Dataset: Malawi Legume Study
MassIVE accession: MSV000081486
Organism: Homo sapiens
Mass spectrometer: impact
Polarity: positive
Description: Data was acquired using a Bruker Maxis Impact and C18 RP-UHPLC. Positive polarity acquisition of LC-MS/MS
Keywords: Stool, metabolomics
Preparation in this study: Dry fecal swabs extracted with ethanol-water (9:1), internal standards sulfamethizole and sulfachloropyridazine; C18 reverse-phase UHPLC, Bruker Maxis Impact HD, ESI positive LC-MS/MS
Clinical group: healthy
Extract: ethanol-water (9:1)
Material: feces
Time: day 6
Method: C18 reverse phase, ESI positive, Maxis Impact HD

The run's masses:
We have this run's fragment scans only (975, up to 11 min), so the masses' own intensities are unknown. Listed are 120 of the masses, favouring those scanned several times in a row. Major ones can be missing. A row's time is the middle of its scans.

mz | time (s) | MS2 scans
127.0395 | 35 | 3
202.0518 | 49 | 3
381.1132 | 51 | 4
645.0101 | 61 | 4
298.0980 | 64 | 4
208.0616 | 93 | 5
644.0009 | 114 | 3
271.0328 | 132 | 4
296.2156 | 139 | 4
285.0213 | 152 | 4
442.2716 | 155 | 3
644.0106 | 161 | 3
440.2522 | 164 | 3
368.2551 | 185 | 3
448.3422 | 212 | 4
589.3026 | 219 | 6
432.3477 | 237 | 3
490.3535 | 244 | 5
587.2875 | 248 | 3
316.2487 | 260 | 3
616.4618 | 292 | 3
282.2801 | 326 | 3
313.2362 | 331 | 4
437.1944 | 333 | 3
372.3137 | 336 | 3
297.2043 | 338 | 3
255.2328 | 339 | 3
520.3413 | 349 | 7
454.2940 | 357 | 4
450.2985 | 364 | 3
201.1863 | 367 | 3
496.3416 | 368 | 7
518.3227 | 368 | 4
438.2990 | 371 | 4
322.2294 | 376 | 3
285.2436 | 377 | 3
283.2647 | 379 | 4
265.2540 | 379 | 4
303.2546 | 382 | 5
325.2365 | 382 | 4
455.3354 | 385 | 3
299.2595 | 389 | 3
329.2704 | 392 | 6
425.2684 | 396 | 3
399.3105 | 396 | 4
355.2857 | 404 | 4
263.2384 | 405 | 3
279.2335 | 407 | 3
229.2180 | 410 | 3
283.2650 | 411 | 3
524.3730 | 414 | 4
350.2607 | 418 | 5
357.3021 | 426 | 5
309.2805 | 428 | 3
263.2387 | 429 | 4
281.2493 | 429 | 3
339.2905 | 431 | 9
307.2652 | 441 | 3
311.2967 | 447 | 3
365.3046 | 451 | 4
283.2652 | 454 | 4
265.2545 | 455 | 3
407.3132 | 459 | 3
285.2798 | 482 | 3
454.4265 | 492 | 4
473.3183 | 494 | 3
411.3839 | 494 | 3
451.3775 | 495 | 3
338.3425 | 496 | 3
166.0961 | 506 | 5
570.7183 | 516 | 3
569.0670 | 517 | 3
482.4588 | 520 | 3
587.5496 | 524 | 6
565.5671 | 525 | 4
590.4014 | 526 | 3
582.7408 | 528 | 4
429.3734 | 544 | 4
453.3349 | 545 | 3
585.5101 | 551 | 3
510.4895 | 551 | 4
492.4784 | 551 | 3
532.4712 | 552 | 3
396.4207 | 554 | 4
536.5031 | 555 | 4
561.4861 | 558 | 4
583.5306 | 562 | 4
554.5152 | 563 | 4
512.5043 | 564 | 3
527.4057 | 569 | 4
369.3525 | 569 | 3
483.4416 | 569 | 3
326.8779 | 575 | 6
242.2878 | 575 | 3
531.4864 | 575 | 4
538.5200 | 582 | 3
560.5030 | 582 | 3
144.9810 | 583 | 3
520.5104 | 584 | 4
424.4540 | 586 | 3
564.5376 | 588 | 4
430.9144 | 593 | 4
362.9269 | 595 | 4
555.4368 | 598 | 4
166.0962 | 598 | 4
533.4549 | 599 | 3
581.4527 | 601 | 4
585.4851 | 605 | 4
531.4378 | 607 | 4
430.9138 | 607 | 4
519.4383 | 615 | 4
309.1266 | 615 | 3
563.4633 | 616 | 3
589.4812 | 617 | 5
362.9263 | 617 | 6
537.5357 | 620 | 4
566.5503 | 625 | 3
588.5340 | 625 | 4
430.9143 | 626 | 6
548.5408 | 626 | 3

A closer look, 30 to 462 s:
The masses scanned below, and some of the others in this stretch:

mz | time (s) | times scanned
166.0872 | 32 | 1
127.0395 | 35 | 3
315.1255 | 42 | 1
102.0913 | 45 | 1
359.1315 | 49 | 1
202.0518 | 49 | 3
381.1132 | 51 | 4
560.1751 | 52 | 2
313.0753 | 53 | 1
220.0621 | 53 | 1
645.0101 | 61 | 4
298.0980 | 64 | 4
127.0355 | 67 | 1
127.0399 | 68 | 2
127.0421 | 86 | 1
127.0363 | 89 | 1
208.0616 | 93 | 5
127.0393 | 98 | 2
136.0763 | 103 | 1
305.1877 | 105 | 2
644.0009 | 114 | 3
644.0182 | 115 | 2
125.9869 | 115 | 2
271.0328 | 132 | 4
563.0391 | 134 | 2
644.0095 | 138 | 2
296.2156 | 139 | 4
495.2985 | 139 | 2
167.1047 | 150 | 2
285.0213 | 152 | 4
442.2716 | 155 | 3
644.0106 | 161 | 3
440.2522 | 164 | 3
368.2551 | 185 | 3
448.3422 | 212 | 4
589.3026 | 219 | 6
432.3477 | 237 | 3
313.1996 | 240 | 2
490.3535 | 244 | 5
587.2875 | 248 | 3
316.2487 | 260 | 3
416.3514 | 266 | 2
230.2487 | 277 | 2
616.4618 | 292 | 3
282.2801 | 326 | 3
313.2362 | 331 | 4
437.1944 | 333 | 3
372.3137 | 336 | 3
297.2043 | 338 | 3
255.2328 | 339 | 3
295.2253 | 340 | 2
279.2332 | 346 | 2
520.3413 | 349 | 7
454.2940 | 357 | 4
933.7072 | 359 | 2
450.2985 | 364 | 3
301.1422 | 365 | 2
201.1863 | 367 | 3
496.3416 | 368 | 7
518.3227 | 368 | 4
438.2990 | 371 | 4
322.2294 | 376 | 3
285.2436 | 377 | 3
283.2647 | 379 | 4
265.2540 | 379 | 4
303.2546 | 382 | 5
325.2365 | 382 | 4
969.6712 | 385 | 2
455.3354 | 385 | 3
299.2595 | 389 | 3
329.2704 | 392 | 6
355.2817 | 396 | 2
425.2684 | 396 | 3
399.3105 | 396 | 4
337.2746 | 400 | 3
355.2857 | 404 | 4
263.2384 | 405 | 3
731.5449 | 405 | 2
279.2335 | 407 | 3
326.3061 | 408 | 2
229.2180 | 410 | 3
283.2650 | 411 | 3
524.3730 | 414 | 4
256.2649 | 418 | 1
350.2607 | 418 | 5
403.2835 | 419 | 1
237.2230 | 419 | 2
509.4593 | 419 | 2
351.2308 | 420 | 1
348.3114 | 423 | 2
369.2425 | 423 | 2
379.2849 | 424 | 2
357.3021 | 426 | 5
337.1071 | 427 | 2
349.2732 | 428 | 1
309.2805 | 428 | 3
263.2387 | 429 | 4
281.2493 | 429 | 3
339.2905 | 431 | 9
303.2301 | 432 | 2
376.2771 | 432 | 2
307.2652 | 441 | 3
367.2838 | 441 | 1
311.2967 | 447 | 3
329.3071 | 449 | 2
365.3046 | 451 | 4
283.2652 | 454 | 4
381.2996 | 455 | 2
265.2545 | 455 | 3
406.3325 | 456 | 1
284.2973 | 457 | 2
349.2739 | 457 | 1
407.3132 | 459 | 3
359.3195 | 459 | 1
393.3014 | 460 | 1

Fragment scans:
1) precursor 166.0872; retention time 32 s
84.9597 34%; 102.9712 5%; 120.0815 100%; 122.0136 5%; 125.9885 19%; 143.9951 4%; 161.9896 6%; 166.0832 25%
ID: [M+H]+ of C9H11NO2, probably Phenylalanine, NC(Cc1ccccc1)C(=O)O. This scan alone may not settle the call.
Peak formulas, by exact mass:
  120.0815 C8H10N+ phenylalanine immonium
Chance of each structure for C9H11NO2 [M+H]+:
  75% Phenylalanine, NC(Cc1ccccc1)C(=O)O
  25% not listed

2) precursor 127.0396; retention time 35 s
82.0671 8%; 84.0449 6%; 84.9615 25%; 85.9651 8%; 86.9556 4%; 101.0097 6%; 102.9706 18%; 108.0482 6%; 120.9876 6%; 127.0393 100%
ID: Best ion formula, uncertain: C6H7O3+. This scan alone may not settle the call.

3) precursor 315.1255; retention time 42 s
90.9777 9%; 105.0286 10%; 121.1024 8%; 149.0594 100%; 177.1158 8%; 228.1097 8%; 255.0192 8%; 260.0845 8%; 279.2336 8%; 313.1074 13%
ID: C18H19O5+; most likely C18H18O5 as [M+H]+. No structure assigned. This scan alone may not settle the call.
Peak formulas, by exact mass:
  121.1024 C9H13+
  149.0594 C9H9O2+
Chance of each structure for C18H18O5 [M+H]+:
  36% Diethylene glycol dibenzoate, O=C(OCCOCCOC(=O)c1ccccc1)c1ccccc1
  64% not listed

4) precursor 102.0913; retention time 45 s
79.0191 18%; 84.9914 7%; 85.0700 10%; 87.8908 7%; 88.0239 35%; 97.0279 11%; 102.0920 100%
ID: The ion is C5H12NO+. This scan alone may not settle the call.

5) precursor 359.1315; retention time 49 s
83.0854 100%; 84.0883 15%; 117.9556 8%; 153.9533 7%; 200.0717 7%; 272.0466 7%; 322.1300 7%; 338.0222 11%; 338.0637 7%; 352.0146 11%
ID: Best ion formula, uncertain: C12H27N2O6S2+. Another ion of the same compound would help confirm this.
Peak formulas, by exact mass:
  83.0854 C6H11+

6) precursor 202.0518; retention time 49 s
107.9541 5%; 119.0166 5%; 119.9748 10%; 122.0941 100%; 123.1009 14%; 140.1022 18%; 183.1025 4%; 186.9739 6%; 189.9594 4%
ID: [M+Na]+ of C6H13NO3S, probably Cyclamate, O=S(=O)(O)NC1CCCCC1. Likely class: Organic sulfuric acids and derivatives. This scan alone may not settle the call.
Peak formulas, by exact mass:
  119.0166 C4H7O2S+ (C2H6NNaO lost)
  122.0941 C6H13NNa+ (SO3 lost)
Chance of each structure for C6H13NO3S [M+Na]+:
  73% Cyclamate, O=S(=O)(O)NC1CCCCC1
  27% not listed

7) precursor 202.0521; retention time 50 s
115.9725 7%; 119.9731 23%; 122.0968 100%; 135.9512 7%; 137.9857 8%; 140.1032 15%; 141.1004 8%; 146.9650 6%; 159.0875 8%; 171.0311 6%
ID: The ion is C6H13NNaO3S+. This scan alone may not settle the call. Much of the strong signal is not assigned to this ion.

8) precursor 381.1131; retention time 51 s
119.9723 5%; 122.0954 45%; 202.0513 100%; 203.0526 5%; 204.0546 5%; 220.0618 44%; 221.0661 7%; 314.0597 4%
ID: Comes out with scan 6, and together they fit one molecule, C6H13NO3S, as [M+Na]+ there and [2M+Na]+ here. The ion is then C12H26N2NaO6S2+.

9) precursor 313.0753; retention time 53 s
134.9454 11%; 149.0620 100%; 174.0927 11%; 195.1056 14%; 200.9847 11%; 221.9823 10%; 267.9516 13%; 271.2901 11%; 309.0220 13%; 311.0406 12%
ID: Unassigned.

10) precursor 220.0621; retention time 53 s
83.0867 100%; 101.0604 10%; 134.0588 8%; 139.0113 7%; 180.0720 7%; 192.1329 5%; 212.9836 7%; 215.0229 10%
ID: Best ion formula, uncertain: C6H15NNaO4S+. Another ion of the same compound would help confirm this.
Peak formulas, by exact mass:
  83.0867 C6H11+
  101.0604 C5H9O2+

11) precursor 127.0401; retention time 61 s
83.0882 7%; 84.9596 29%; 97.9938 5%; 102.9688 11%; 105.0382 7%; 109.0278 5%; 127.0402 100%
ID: Best ion formula, uncertain: C6H7O3+. This scan alone may not settle the call.

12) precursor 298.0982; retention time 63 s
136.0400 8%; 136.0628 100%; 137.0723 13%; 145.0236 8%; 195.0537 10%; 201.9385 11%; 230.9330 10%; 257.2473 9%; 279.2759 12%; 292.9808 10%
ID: [M+H]+ of C11H15N5O3S; best candidate, uncertain: 5'-methylthioadenosine, CSCC1OC(n2cnc3c(N)ncnc32)C(O)C1O. This scan alone may not settle the call.
Peak formulas, by exact mass:
  136.0400 C7H6NO2+
  136.0628 C5H6N5+
  137.0723 C7H9N2O+
  195.0537 C7H7N4O3+
Chance of each structure for C11H15N5O3S [M+H]+:
  52% 5'-methylthioadenosine, CSCC1OC(n2cnc3c(N)ncnc32)C(O)C1O
  12% CSC1C(O)C(CO)OC1n1cnc2c(N)ncnc21
  5% CC1(n2cnc3c(N)ncnc32)OC(CO)C(O)C1S
  31% not listed

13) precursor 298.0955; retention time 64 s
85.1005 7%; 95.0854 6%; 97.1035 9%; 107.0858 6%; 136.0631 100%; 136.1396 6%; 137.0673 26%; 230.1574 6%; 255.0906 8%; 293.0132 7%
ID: [M+H]+ of C11H15N5O3S; best candidate, uncertain: 5'-methylthioadenosine, CSCC1OC(n2cnc3c(N)ncnc32)C(O)C1O. This scan alone may not settle the call.
Peak formulas, by exact mass:
  85.1005 C6H13+
  95.0854 C7H11+
  107.0858 C8H11+
  136.0631 C5H6N5+
  255.0906 C10H15N4O2S+ (HNCO lost)
Chance of each structure for C11H15N5O3S [M+H]+:
  54% 5'-methylthioadenosine, CSCC1OC(n2cnc3c(N)ncnc32)C(O)C1O
  10% CSC1C(O)C(CO)OC1n1cnc2c(N)ncnc21
  4% CC1(n2cnc3c(N)ncnc32)OC(CO)C(O)C1S
  32% not listed

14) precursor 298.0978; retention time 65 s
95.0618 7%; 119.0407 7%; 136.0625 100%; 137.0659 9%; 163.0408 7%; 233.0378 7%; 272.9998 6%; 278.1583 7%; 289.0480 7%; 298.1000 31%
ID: C11H16N5O3S+; most likely C11H15N5O3S as [M+H]+. No structure assigned.
Peak formulas, by exact mass:
  95.0618 C5H7N2+
  136.0625 C5H6N5+
  298.1000 precursor
Chance of each structure for C11H15N5O3S [M+H]+:
  6% CSC(O)C1OC(n2cnc3c(N)ncnc32)CC1O
  5% CSC1C(O)C(CO)OC1n1cnc2c(N)ncnc21
  4% 5'-methylthioadenosine, CSCC1OC(n2cnc3c(N)ncnc32)C(O)C1O
  85% not listed

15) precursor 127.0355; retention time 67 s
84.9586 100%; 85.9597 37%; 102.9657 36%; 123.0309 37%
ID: Reads as inorganic or metal-containing ion. This scan alone may not settle the call.

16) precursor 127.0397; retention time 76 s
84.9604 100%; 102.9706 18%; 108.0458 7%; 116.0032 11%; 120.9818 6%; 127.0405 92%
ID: Best ion formula, uncertain: C6H7O3+. This scan alone may not settle the call. Much of the strong signal is not assigned to this ion.

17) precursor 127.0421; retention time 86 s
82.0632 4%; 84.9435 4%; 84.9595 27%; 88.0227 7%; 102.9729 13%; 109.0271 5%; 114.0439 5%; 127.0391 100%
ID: Reads as inorganic or metal-containing ion. This scan alone may not settle the call.

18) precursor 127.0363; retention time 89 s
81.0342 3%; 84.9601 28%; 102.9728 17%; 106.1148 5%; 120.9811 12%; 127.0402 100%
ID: Reads as inorganic or metal-containing ion. This scan alone may not settle the call.

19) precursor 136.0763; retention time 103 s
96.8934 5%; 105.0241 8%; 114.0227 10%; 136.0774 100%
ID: Best ion formula, uncertain: C8H10NO+. This scan alone may not settle the call.

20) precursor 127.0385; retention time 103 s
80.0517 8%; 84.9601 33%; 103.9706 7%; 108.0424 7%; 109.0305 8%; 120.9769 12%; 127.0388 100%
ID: Best ion formula, uncertain: C6H7O3+. This scan alone may not settle the call.

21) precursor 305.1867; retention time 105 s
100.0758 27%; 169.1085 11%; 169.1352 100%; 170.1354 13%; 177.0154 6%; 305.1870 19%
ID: Formula candidates: C17H25N2O3+, score 0.13.

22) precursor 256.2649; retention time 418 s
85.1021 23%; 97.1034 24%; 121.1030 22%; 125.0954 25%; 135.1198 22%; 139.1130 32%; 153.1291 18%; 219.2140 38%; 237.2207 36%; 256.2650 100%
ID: Best ion formula, uncertain: C16H34NO+. This scan alone may not settle the call.

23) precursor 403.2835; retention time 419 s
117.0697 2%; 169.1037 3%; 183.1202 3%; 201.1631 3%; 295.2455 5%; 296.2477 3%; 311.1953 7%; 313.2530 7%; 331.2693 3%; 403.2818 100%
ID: Not annotated.

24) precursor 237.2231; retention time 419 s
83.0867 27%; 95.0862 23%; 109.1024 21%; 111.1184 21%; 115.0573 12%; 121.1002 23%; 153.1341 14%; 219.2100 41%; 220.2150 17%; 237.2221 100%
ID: The ion is C16H29O+.

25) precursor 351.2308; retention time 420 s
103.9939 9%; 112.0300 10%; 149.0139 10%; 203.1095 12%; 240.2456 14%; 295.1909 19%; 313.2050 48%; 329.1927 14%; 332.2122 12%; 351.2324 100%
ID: The ion is C22H32NaO2+. Another ion of the same compound would help confirm this.

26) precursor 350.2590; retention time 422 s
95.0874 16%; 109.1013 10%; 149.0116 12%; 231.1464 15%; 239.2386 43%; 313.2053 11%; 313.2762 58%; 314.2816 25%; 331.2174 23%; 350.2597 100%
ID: By mass alone: 95.0874 C7H11+.

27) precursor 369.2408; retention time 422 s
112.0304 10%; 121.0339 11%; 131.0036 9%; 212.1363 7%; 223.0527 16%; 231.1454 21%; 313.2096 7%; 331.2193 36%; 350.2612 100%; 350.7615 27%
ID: Best ion formula, uncertain: C19H38KO4+. Another ion of the same compound would help confirm this. Much of the strong signal is not assigned to this ion.

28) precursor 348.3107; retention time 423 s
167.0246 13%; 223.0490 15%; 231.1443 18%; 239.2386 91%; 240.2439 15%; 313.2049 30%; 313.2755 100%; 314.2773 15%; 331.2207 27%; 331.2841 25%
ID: A weak lead: MG 16:0, C19H38O4, [M+NH4]+. This scan alone may not settle the call.
Peak formulas, by exact mass:
  239.2386 C16H31O+
  313.2755 C19H37O3+ (H2O + NH3 lost)
  331.2841 C19H39O4+ (NH3 lost)

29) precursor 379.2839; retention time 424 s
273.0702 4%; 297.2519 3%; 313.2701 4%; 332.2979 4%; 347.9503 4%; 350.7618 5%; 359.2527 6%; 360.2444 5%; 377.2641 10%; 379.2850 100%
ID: Best ion formula, uncertain: C23H39O4+. This scan alone may not settle the call.

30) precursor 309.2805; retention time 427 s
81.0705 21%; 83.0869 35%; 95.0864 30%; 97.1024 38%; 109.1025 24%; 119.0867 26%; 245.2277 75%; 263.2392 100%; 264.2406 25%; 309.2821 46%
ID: A weak lead: FA 18:2 ethyl ester, C20H36O2, [M+H]+.
Peak formulas, by exact mass:
  81.0705 C6H9+
  83.0869 C6H11+
  95.0864 C7H11+
  97.1024 C7H13+
  109.1025 C8H13+
  119.0867 C9H11+
  245.2277 C18H29+
  263.2392 C18H31O+ (C2H6O lost)
  309.2821 precursor

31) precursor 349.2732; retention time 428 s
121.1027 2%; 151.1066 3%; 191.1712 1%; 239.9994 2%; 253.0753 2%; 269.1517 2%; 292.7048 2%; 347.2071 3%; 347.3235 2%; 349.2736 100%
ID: Best ion formula, uncertain: C22H37O3+. This scan alone may not settle the call.

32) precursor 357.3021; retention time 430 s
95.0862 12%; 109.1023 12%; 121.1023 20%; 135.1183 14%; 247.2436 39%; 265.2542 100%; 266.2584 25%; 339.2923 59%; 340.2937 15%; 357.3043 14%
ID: C21H40O4, seen as [M+H]+: MG 18:1. Belongs to monoacylglycerol.
Peak formulas, by exact mass:
  95.0862 C7H11+
  109.1023 C8H13+
  121.1023 C9H13+
  135.1183 C10H15+
  247.2436 C18H31+
  265.2542 C18H33O+ (C3H8O3 lost)
  339.2923 C21H39O3+ (H2O lost)
  357.3043 precursor

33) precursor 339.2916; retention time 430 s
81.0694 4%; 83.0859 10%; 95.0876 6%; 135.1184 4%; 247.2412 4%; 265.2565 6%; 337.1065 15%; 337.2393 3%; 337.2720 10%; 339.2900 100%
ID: The ion is C21H39O3+. This scan alone may not settle the call.

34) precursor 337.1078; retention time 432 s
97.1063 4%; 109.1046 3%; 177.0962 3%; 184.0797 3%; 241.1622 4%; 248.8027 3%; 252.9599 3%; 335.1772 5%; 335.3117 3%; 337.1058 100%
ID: Best ion formula, uncertain: C18H18NaO5+. This scan alone may not settle the call.

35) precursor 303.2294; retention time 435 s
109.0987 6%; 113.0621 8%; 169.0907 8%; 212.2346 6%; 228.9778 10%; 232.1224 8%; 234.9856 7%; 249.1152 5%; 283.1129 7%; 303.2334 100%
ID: Best ion formula, uncertain: C18H32NaO2+. This scan alone may not settle the call.

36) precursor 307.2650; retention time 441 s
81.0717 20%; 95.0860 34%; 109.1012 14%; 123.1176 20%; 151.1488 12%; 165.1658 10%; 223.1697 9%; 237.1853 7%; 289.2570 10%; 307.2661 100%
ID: C20H35O2+; most likely C20H34O2 as [M+H]+. No structure assigned.
Peak formulas, by exact mass:
  81.0717 C6H9+
  95.0860 C7H11+
  109.1012 C8H13+
  123.1176 C9H15+
  151.1488 C11H19+
  165.1658 C12H21+
  223.1697 C14H23O2+ (C6H12 lost)
  237.1853 C15H25O2+ (C5H10 lost)
  307.2661 precursor

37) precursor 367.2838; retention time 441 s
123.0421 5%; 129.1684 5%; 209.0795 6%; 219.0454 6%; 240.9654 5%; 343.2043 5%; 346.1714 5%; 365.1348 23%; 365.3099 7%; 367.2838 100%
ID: Best ion formula, uncertain: C20H40NaO4+. Another ion of the same compound would help confirm this.

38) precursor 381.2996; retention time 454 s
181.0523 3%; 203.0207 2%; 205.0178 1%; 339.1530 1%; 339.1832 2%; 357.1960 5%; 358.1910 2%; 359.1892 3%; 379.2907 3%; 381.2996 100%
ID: Best ion formula, uncertain: C23H41O4+. This scan alone may not settle the call.

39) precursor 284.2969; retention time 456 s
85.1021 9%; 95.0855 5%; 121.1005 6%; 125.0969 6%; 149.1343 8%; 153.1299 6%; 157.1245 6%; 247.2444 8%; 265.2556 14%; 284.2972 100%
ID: C18H38NO+; most likely C18H37NO as [M+H]+. No structure assigned.

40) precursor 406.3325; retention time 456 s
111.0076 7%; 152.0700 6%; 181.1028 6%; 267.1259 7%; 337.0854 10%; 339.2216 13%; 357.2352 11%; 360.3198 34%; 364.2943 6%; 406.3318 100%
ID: The ion is C25H44NO3+. This scan alone may not settle the call.

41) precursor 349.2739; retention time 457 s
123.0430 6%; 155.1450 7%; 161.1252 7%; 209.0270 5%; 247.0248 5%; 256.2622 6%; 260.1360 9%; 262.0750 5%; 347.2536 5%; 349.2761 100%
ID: Best ion formula, uncertain: C22H37O3+. This scan alone may not settle the call.

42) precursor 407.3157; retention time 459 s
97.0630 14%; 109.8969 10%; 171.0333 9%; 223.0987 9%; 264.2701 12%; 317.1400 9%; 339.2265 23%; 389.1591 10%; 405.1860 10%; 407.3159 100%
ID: Best ion formula, uncertain: C23H44NaO4+. Another ion of the same compound would help confirm this.

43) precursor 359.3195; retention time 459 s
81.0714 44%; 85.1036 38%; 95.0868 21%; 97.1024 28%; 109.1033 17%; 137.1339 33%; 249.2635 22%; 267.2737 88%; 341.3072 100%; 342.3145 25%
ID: C21H43O4+; most likely C21H42O4 as [M+H]+. No structure assigned.
Peak formulas, by exact mass:
  81.0714 C6H9+
  95.0868 C7H11+
  97.1024 C7H13+
  137.1339 C10H17+
  341.3072 C21H41O3+ (H2O lost)

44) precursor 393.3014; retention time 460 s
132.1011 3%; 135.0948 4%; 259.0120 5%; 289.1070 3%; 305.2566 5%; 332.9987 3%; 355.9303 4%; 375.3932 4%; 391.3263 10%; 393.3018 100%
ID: Best ion formula, uncertain: C24H41O4+. This scan alone may not settle the call.

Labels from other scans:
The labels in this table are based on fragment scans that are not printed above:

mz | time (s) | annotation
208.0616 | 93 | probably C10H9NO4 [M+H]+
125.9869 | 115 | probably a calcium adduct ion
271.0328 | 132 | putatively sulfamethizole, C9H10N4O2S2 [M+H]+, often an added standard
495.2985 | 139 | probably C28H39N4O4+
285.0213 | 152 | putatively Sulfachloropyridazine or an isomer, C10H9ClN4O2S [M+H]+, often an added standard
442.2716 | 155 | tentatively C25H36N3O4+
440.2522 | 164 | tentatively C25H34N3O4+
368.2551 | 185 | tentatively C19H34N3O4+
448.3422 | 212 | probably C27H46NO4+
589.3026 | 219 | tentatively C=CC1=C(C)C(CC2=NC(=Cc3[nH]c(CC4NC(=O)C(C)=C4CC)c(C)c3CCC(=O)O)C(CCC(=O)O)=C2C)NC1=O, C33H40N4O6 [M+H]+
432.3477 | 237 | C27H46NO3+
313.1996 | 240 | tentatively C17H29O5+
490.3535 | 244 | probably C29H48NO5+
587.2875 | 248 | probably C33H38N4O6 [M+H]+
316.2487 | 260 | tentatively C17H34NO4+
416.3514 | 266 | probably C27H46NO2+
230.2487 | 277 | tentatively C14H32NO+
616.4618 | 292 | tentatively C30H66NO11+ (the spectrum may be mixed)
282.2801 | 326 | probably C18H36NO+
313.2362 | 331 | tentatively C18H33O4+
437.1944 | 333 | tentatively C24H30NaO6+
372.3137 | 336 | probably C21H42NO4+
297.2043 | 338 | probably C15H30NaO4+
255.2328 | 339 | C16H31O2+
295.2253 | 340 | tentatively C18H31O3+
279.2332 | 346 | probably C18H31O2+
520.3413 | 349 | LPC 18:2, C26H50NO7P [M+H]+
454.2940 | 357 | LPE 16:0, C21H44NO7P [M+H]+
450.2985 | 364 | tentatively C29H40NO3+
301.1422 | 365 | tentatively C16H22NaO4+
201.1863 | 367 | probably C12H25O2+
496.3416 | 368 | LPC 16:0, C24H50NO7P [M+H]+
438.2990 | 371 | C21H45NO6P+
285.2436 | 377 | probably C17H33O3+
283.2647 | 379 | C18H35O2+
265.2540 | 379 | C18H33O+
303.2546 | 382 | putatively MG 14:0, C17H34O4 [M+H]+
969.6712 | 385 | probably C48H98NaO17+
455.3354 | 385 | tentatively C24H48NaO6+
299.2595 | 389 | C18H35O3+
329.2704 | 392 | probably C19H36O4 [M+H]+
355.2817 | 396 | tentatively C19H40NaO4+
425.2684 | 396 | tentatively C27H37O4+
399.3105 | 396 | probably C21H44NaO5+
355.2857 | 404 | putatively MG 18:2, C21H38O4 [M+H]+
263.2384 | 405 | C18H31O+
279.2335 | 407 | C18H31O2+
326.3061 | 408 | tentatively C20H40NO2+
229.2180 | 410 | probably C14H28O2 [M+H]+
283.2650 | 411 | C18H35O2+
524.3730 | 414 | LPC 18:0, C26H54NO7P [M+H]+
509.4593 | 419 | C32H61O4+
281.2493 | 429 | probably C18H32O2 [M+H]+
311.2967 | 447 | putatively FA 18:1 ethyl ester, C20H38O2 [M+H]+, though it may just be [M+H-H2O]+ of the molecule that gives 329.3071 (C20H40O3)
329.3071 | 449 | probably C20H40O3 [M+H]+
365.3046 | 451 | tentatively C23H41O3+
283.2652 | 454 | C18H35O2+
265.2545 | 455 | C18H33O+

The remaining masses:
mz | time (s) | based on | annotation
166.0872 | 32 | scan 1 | likely Phenylalanine, C9H11NO2 [M+H]+
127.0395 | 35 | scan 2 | tentatively C6H7O3+
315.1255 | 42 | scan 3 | probably C18H18O5 [M+H]+
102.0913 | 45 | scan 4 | probably C5H12NO+
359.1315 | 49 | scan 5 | tentatively C12H27N2O6S2+
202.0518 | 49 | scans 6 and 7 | likely Cyclamate, C6H13NO3S [M+Na]+
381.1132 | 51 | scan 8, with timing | probably [2M+Na]+ of the molecule that gives 202.0518 (likely Cyclamate)
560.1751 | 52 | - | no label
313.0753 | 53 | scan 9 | no label
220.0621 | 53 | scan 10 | tentatively C6H15NNaO4S+
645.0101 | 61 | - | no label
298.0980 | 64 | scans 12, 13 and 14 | tentatively 5'-methylthioadenosine, C11H15N5O3S [M+H]+
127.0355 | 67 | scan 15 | probably an inorganic or metal-containing ion
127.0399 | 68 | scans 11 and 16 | tentatively C6H7O3+
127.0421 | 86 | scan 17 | probably an inorganic or metal-containing ion
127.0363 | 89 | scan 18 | probably an inorganic or metal-containing ion
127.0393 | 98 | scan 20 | tentatively C6H7O3+
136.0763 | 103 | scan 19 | tentatively C8H10NO+
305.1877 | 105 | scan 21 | no label
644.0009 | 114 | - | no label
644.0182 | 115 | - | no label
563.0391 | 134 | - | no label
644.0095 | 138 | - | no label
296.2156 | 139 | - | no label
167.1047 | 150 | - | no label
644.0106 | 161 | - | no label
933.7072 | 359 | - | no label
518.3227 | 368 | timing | probably [M+Na]+ of the molecule that gives 496.3416 (LPC 16:0)
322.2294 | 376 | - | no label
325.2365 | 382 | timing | probably [M+Na]+ of the molecule that gives 303.2546 (putatively MG 14:0)
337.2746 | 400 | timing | probably [M+H-H2O]+ of the molecule that gives 355.2857 (putatively MG 18:2)
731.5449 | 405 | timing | probably [2M+Na]+ of the molecule that gives 355.2857 (putatively MG 18:2)
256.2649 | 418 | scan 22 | tentatively C16H34NO+
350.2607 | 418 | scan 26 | no label
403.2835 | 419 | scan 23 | no label
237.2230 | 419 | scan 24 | probably C16H29O+
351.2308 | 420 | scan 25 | probably C22H32NaO2+
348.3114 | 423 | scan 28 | tentatively MG 16:0, C19H38O4 [M+NH4]+
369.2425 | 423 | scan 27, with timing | probably [M+K]+ of the molecule that gives 348.3114 (tentatively MG 16:0)
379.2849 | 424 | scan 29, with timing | tentatively C23H39O4+, though it may just be [M+Na]+ of the molecule that gives 357.3021 (putatively MG 18:1)
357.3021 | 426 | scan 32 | putatively MG 18:1, C21H40O4 [M+H]+
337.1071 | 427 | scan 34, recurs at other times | tentatively C18H18NaO5+ (perhaps background, or a peak's tail)
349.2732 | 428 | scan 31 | tentatively C22H37O3+
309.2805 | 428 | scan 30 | tentatively FA 18:2 ethyl ester, C20H36O2 [M+H]+
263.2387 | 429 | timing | probably [M+H-H2O]+ of the molecule that gives 281.2493 (C18H32O2)
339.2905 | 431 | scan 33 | probably C21H39O3+
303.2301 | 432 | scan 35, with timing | probably [M+Na]+ of the molecule that gives 281.2493 (C18H32O2)
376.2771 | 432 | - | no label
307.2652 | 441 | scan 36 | probably C20H34O2 [M+H]+
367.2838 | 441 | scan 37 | tentatively C20H40NaO4+
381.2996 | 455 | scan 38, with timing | tentatively C23H41O4+, though it may just be [M+Na]+ of the molecule that gives 359.3195 (C21H42O4)
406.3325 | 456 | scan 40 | probably C25H44NO3+
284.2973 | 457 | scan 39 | probably C18H37NO [M+H]+
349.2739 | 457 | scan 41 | tentatively C22H37O3+
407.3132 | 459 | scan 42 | tentatively C23H44NaO4+
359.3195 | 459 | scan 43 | probably C21H42O4 [M+H]+
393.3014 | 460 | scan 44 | tentatively C24H41O4+

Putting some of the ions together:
- At 49 s, 2 masses probably come from one molecule, likely Cyclamate (C6H13NO3S): 202.0518 [M+Na]+ and 381.1132 [2M+Na]+.
- At 368 s, 2 masses probably come from one molecule, LPC 16:0 (C24H50NO7P): 496.3416 [M+H]+ and 518.3227 [M+Na]+.
- At 382 s, 2 masses probably come from one molecule, putatively MG 14:0 (C17H34O4): 303.2546 [M+H]+ and 325.2365 [M+Na]+.
- At 404 s, 3 masses probably come from one molecule, putatively MG 18:2 (C21H38O4): 355.2857 [M+H]+, 337.2746 [M+H-H2O]+ and 731.5449 [2M+Na]+.
- At 423 s, 2 masses probably come from one molecule, tentatively MG 16:0 (C19H38O4): 348.3114 [M+NH4]+ and 369.2425 [M+K]+.
- At 429 s, 3 masses probably come from one molecule, C18H32O2: 281.2493 [M+H]+, 303.2301 [M+Na]+ and 263.2387 [M+H-H2O]+.